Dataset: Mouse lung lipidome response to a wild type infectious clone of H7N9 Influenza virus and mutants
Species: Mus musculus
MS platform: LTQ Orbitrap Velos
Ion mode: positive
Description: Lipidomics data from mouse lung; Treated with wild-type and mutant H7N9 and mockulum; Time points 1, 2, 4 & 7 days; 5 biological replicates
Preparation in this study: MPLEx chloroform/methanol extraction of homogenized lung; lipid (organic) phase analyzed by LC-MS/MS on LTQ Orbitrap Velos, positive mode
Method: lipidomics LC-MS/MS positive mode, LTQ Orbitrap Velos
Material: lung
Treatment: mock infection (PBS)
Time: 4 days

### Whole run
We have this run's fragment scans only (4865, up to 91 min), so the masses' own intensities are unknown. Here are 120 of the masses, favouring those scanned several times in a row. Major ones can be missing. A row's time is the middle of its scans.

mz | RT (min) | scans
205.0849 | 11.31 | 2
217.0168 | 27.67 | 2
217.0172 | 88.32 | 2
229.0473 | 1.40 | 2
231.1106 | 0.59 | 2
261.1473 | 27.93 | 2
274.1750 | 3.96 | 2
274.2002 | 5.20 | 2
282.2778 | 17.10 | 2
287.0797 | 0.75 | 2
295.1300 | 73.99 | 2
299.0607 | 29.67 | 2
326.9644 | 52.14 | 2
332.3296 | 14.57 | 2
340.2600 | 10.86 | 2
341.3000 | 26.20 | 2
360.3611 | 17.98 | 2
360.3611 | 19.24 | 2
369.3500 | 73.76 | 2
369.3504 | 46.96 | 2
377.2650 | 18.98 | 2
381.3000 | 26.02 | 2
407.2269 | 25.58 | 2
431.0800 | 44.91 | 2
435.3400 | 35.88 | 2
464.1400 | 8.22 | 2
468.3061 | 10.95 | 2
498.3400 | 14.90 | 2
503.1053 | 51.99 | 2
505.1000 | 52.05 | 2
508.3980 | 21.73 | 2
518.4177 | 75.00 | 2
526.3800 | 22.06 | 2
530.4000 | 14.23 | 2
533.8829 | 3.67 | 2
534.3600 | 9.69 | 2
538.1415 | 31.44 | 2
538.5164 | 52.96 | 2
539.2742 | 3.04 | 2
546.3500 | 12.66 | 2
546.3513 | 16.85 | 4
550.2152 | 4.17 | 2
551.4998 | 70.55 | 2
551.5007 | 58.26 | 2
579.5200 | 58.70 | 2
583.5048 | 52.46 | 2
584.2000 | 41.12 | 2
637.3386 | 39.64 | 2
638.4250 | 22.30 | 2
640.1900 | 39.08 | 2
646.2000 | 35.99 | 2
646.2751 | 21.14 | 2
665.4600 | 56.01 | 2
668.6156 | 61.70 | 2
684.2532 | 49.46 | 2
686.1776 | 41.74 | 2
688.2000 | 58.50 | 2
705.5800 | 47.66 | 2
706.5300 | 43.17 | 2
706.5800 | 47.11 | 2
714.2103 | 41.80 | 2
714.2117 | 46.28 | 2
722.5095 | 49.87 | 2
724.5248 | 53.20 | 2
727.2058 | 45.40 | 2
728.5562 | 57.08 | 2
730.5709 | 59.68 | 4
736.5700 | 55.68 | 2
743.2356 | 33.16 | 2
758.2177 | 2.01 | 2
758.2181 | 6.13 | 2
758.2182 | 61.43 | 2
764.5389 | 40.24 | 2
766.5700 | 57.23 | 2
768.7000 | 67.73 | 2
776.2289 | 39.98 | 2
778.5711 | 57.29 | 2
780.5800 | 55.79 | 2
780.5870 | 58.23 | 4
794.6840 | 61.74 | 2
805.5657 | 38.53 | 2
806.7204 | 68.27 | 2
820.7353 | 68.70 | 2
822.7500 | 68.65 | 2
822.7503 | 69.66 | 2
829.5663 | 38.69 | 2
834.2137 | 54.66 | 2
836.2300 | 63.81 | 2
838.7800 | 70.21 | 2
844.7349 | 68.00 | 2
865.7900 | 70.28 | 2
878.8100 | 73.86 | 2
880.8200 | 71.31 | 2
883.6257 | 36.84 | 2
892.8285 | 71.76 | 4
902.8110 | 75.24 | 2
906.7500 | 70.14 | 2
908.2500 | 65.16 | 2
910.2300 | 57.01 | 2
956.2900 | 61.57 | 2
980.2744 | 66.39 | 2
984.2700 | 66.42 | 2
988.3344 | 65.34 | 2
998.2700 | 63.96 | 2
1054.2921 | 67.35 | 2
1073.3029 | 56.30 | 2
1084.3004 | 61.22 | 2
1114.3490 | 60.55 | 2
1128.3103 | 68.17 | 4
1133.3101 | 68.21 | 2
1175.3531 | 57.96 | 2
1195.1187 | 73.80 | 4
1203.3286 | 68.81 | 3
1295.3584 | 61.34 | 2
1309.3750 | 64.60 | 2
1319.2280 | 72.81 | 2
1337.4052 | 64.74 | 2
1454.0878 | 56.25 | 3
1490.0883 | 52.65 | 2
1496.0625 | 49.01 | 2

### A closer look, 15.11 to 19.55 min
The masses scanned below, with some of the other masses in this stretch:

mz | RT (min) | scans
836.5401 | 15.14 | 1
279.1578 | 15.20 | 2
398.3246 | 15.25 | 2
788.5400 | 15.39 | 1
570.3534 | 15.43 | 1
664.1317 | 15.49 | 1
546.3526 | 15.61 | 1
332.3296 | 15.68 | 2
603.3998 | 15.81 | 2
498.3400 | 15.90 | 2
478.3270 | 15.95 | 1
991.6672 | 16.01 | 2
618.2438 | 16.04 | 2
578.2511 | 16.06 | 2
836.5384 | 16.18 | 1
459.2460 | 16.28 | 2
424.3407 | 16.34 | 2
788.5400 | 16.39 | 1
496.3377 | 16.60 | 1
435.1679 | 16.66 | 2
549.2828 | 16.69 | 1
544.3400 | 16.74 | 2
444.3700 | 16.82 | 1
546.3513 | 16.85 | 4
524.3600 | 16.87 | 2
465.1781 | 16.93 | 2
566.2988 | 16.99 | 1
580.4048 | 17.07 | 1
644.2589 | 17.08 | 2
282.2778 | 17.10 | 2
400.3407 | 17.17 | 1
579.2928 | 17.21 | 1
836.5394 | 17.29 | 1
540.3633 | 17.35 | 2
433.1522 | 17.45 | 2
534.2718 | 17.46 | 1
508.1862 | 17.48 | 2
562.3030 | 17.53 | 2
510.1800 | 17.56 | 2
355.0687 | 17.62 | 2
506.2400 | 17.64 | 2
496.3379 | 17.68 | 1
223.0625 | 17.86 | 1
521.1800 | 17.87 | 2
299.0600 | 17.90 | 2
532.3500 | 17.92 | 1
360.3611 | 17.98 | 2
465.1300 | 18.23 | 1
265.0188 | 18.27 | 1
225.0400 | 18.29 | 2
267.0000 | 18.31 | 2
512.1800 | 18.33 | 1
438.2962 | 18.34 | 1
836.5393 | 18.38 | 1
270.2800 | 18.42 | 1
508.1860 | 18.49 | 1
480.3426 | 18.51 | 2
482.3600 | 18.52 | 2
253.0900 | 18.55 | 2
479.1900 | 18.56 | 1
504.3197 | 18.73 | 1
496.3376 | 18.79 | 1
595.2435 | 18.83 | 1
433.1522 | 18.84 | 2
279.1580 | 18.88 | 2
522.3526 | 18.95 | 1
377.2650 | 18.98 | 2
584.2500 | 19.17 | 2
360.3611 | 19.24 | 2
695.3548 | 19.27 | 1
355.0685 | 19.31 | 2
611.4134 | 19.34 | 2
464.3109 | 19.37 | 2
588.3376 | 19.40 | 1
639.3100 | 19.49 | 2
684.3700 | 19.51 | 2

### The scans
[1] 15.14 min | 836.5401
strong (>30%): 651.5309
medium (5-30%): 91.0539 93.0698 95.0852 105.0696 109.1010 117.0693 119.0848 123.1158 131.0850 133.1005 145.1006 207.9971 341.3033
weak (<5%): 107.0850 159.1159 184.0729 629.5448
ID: Lipid: PS 40:6 (C46H78NO10P, [M+H]+). Sum composition; the individual chains are not resolved.
Peak assignments:
91.0539: C7H7+
93.0698: C7H9+
95.0852: C7H11+
105.0696: C8H9+
107.0850: C8H11+
109.1010: C8H13+
117.0693: C9H9+
119.0848: C9H11+
123.1158: C9H15+
131.0850: C10H11+
133.1005: C10H13+
145.1006: C11H13+
159.1159: C12H15+
341.3033: C21H41O3+

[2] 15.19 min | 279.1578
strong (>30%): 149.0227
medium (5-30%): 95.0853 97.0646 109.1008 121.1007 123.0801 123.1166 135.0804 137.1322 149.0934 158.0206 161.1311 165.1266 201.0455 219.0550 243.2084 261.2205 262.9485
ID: Likely formula C16H22O4 ([M+H]+, ion C16H23O4+). Estimated probability 0.97. Class: Benzene and substituted derivatives.
Peak assignments:
95.0853: C7H11+
97.0646: C6H9O+
109.1008: C8H13+
121.1007: C9H13+
123.0801: C8H11O+
123.1166: C9H15+
135.0804: C9H11O+
137.1322: C10H17+
149.0227: C8H5O3+
161.1311: C12H17+
165.1266: C11H17O+

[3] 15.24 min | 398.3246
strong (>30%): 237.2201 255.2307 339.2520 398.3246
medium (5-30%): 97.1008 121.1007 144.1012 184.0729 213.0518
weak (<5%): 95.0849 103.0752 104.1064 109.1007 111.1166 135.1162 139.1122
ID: The ion is C23H44NO4+. Estimated probability 1.00. Class: Fatty Acyls.
Peak assignments:
95.0849: C7H11+
97.1008: C7H13+
103.0752: C5H11O2+
104.1064: C5H14NO+
109.1007: C8H13+
111.1166: C8H15+
121.1007: C9H13+
135.1162: C10H15+
139.1122: C9H15O+
144.1012: C7H14NO2+
237.2201: C16H29O+
255.2307: C16H31O2+
339.2520: C20H35O4+ (loss of C3H9N)
398.3246: C23H44NO4+ precursor

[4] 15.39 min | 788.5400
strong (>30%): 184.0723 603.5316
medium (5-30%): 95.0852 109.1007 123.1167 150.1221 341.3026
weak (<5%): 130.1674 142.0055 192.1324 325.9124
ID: PS 36:2, C42H78NO10P, [M+H]+; phosphatidylserine by its class-specific fragments.
Peak assignments:
95.0852: C7H11+
109.1007: C8H13+
123.1167: C9H15+
341.3026: C21H41O3+
603.5316: C39H71O4+

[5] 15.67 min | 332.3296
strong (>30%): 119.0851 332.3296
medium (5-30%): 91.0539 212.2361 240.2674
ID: The ion is C23H42N+. Estimated probability 1.00. Class: Benzene and substituted derivatives.
Peak assignments:
91.0539: C7H7+
119.0851: C9H11+
212.2361: C14H30N+
240.2674: C16H34N+ (loss of C7H8)
332.3296: C23H42N+ precursor

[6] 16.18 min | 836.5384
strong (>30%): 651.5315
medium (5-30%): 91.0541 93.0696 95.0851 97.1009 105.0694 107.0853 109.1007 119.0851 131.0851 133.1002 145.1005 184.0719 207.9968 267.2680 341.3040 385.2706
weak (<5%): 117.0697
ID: PS 40:6, C46H78NO10P, [M+H]+; phosphatidylserine by its class-specific fragments.
Peak assignments:
91.0541: C7H7+
93.0696: C7H9+
95.0851: C7H11+
97.1009: C7H13+
105.0694: C8H9+
107.0853: C8H11+
109.1007: C8H13+
117.0697: C9H9+
119.0851: C9H11+
131.0851: C10H11+
133.1002: C10H13+
145.1005: C11H13+
267.2680: C18H35O+
341.3040: C21H41O3+
385.2706: C18H42O6P+

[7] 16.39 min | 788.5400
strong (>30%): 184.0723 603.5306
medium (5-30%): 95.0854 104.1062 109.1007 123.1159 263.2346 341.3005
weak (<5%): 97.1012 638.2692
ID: Lipid: PS 36:2 (C42H78NO10P, [M+H]+).
Peak assignments:
95.0854: C7H11+
97.1012: C7H13+
109.1007: C8H13+
123.1159: C9H15+
603.5306: C39H71O4+

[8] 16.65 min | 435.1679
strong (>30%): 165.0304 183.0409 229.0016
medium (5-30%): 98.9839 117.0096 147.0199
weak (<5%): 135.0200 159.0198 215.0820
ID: Likely formula C19H32O7P2 ([M+H]+, ion C19H33O7P2+). Estimated probability 0.94. Class: Benzene and substituted derivatives.
Candidates for C19H32O7P2 [M+H]+, with the chance of each:
CC(C)(C)c1ccc(OP2OCC(CO)(COP(O)O)CO2)c(C(C)(C)C)c1 (in silico), p=0.20
none of these, p=0.80
Peak assignments:
98.9839: H4O4P+
135.0200: C4H8O3P+
147.0199: C5H8O3P+
159.0198: C6H8O3P+
165.0304: C5H10O4P+
215.0820: C10H16O3P+
229.0016: C5H11O6P2+

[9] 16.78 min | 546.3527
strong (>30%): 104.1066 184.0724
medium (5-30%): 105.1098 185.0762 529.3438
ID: Lipid: LPC 20:3 (C28H52NO7P, [M+H]+). The chain is known only by its carbons and double bonds.
Peak assignments:
104.1066: C5H14NO+
184.0724: C5H15NO4P+

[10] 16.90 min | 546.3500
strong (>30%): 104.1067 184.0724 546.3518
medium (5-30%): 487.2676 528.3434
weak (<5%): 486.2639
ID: Fragments are those of a lysophosphatidylcholine. Mass fits LPC 20:3, C28H52NO7P, as [M+H]+.
Peak assignments:
104.1067: C5H14NO+
184.0724: C5H15NO4P+
528.3434: C28H51NO6P+ (loss of H2O)
546.3518: C28H53NO7P+ precursor

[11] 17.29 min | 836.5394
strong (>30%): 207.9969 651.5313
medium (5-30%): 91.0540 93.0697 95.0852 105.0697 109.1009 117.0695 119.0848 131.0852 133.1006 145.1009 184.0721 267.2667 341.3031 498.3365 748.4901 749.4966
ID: PS 40:6, C46H78NO10P, [M+H]+; phosphatidylserine by its class-specific fragments. Only the total of carbons and double bonds is known.
Peak assignments:
91.0540: C7H7+
93.0697: C7H9+
95.0852: C7H11+
105.0697: C8H9+
109.1009: C8H13+
117.0695: C9H9+
119.0848: C9H11+
131.0852: C10H11+
133.1006: C10H13+
145.1009: C11H13+
267.2667: C18H35O+
341.3031: C21H41O3+
748.4901: C42H71NO8P+ (loss of C4H8O2)

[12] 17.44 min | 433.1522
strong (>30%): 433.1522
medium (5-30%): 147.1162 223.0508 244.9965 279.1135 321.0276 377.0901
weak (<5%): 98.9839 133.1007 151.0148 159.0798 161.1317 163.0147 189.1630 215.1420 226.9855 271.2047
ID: Neutral losses: C4H8 to 377.0901. By mass alone: 161.1317 C12H17+, 147.1162 C11H15+. Tentative formulas, best first: C24H27NaO4P+ 0.12. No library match.

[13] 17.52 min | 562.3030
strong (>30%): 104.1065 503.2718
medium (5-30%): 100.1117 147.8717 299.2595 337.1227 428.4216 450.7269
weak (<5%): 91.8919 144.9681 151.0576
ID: By mass alone: 104.1065 C5H14NO+, 100.1117 C6H14N+. No confident formula. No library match.

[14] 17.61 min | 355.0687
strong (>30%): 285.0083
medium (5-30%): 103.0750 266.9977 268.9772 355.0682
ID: Likely siloxane background ion. Estimated probability 0.95.

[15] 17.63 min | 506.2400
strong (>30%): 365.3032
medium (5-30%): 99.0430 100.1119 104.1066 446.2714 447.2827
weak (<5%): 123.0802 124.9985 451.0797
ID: By mass alone: 104.1066 C5H14NO+, 100.1119 C6H14N+. No confident formula. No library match.

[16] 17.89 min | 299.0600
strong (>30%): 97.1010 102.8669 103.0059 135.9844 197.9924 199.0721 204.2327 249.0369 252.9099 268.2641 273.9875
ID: Ion formula probably C12H16N2O3PS+.

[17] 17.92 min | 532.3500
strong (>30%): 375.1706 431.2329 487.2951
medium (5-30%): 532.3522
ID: Tentative formulas, best first: C33H46N3O3+ 0.26. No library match.

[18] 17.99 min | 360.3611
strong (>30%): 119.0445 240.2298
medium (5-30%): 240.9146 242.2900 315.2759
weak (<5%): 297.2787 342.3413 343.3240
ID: Ion formula probably C25H46N+. Some main peaks are unassigned, so the spectrum may be mixed.

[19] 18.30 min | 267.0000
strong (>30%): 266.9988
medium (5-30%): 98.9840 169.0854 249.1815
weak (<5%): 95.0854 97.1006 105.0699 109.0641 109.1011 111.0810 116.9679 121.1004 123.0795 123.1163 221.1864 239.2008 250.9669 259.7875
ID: No confident formula. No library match.

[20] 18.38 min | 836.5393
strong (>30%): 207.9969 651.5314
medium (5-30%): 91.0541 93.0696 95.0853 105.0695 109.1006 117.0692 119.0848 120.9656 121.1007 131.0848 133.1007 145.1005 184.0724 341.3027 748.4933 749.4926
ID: Lipid: PS 40:6 (C46H78NO10P, [M+H]+).
Peak assignments:
91.0541: C7H7+
93.0696: C7H9+
95.0853: C7H11+
105.0695: C8H9+
109.1006: C8H13+
117.0692: C9H9+
119.0848: C9H11+
121.1007: C9H13+
131.0848: C10H11+
133.1007: C10H13+
145.1005: C11H13+
341.3027: C21H41O3+

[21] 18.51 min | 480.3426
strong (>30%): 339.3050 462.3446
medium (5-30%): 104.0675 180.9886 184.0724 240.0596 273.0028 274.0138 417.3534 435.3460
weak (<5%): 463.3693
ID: The ion is C24H51NO6P+. A better scan would help confirm this.

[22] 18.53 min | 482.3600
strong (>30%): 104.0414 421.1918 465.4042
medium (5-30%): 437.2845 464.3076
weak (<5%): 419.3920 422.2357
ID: The ion is C24H53NO6P+. A better scan would help confirm this. Some main peaks are unassigned, so the spectrum may be mixed.

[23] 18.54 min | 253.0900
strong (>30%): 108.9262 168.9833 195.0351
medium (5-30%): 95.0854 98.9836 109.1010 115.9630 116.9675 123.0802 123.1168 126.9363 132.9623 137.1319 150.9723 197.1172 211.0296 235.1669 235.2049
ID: By mass alone: 123.1168 C9H15+, 123.0802 C8H11O+, 109.1010 C8H13+, 95.0854 C7H11+. No confident formula. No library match.

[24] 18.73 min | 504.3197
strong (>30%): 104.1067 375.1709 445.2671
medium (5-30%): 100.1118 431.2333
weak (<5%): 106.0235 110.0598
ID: By mass alone: 104.1067 C5H14NO+, 100.1118 C6H14N+. No confident formula. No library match.

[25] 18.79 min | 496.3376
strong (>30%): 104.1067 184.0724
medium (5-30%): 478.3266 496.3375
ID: [M+H]+ of LPC 16:0, C24H50NO7P (rule-based lipid annotation).
Peak assignments:
104.1067: C5H14NO+
184.0724: C5H15NO4P+
478.3266: C24H49NO6P+ (loss of H2O)
496.3375: C24H51NO7P+ precursor

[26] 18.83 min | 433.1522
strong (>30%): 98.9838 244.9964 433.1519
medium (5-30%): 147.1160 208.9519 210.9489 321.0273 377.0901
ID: Neutral losses: C4H8 to 377.0901. By mass alone: 147.1160 C11H15+. No confident formula. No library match.

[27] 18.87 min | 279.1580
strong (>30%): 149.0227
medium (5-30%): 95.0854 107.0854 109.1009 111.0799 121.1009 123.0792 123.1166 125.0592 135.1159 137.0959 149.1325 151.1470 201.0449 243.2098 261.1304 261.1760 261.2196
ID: Likely formula C16H22O4 ([M+H]+, ion C16H23O4+). Estimated probability 0.95. Class: Benzene and substituted derivatives.
Candidates for C16H22O4 [M+H]+, with the chance of each:
Dibutyl phthalate, CCCCOC(=O)c1ccccc1C(=O)OCCCC, p=0.20
Diisobutyl phthalate, CC(C)COC(=O)c1ccccc1C(=O)OCC(C)C, p=0.11
MEHP, CCCCC(CC)COC(=O)c1ccccc1C(=O)O, p=0.06
Octyl hydrogen phthalate, CCCCCCCCOC(=O)c1ccccc1C(=O)O, p=0.04
none of these, p=0.59
Peak assignments:
95.0854: C7H11+
107.0854: C8H11+
109.1009: C8H13+
111.0799: C7H11O+
121.1009: C9H13+
123.0792: C8H11O+
123.1166: C9H15+
125.0592: C7H9O2+
135.1159: C10H15+
137.0959: C9H13O+
149.0227: C8H5O3+
149.1325: C11H17+
151.1470: C11H19+

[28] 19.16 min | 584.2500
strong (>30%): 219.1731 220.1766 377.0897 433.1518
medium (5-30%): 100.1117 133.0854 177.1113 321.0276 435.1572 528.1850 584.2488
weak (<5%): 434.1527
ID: By mass alone: 133.0854 C6H13O3+, 100.1117 C6H14N+. No confident formula. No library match.

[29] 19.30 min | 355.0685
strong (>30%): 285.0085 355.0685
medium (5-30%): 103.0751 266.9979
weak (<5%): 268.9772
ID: Likely siloxane background ion. Estimated probability 0.95.

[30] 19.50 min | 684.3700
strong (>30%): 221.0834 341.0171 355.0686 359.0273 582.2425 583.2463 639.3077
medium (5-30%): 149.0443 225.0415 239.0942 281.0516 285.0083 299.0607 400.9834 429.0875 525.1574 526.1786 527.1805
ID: Likely siloxane background ion. Estimated probability 0.95.

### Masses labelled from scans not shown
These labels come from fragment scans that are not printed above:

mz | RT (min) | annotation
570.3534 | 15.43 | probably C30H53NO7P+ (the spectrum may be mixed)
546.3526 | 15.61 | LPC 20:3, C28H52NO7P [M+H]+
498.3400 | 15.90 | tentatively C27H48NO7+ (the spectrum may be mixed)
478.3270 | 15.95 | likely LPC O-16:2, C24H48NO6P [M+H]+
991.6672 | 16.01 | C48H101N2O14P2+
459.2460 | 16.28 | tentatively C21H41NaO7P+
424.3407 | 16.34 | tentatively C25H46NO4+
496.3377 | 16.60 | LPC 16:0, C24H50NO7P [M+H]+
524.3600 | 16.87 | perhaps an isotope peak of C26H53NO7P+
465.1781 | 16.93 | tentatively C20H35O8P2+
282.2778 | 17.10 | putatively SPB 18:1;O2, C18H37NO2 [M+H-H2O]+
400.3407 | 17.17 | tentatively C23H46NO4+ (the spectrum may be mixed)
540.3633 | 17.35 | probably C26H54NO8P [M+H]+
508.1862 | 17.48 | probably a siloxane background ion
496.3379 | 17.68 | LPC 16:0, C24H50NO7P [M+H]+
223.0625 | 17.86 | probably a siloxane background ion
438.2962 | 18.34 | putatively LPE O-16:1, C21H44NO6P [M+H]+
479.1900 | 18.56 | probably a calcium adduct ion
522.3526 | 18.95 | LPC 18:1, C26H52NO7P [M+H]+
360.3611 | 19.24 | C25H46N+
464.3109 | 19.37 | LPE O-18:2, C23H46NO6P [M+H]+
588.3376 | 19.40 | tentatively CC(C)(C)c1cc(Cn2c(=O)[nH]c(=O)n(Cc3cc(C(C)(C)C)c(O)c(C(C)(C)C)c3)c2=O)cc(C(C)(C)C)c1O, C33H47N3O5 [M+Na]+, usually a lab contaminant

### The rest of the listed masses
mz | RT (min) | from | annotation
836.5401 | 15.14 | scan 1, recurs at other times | PS 40:6, C46H78NO10P [M+H]+ (perhaps background, or a peak's tail)
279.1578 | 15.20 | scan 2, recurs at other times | probably C16H22O4 [M+H]+ (perhaps background, or a peak's tail)
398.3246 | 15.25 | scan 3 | C23H44NO4+
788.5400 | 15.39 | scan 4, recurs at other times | PS 36:2, C42H78NO10P [M+H]+ (perhaps background, or a peak's tail)
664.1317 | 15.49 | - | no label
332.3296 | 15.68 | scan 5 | C23H42N+
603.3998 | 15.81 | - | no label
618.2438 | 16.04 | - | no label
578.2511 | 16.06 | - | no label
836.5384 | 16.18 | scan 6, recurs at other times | PS 40:6, C46H78NO10P [M+H]+ (perhaps background, or a peak's tail)
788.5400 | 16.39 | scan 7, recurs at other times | PS 36:2, C42H78NO10P [M+H]+ (perhaps background, or a peak's tail)
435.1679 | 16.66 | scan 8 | probably C19H32O7P2 [M+H]+
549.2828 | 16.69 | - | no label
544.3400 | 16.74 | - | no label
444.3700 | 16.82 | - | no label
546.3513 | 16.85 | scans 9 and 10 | LPC 20:3, C28H52NO7P [M+H]+
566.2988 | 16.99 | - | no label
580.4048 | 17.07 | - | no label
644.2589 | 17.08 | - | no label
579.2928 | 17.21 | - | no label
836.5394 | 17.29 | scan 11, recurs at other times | PS 40:6, C46H78NO10P [M+H]+ (perhaps background, or a peak's tail)
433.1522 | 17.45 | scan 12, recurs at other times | no label (perhaps background, or a peak's tail)
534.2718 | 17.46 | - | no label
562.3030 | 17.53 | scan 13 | no label
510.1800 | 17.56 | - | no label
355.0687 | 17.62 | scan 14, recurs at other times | probably a siloxane background ion (perhaps background, or a peak's tail)
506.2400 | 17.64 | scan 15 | no label
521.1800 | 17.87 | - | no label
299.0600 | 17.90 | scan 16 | tentatively C12H16N2O3PS+
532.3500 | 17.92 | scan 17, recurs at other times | no label (perhaps background, or a peak's tail)
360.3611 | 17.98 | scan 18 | tentatively C25H46N+ (the spectrum may be mixed)
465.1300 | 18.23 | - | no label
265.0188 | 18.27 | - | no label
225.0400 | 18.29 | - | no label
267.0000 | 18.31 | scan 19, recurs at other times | no label (perhaps background, or a peak's tail)
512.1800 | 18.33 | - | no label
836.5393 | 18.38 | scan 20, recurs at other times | PS 40:6, C46H78NO10P [M+H]+ (perhaps background, or a peak's tail)
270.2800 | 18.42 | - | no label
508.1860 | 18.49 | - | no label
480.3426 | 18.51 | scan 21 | probably C24H51NO6P+
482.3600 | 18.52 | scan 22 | probably C24H53NO6P+ (the spectrum may be mixed)
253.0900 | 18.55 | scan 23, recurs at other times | no label (perhaps background, or a peak's tail)
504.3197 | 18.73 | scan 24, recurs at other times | no label (perhaps background, or a peak's tail)
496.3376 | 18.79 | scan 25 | LPC 16:0, C24H50NO7P [M+H]+
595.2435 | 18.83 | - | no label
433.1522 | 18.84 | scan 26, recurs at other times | no label (perhaps background, or a peak's tail)
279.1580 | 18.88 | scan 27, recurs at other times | probably C16H22O4 [M+H]+ (perhaps background, or a peak's tail)
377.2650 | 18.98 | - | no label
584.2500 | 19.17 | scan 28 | no label
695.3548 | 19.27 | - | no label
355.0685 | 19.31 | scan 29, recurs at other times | probably a siloxane background ion (perhaps background, or a peak's tail)
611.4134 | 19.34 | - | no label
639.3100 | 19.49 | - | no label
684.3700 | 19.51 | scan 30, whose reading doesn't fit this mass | no label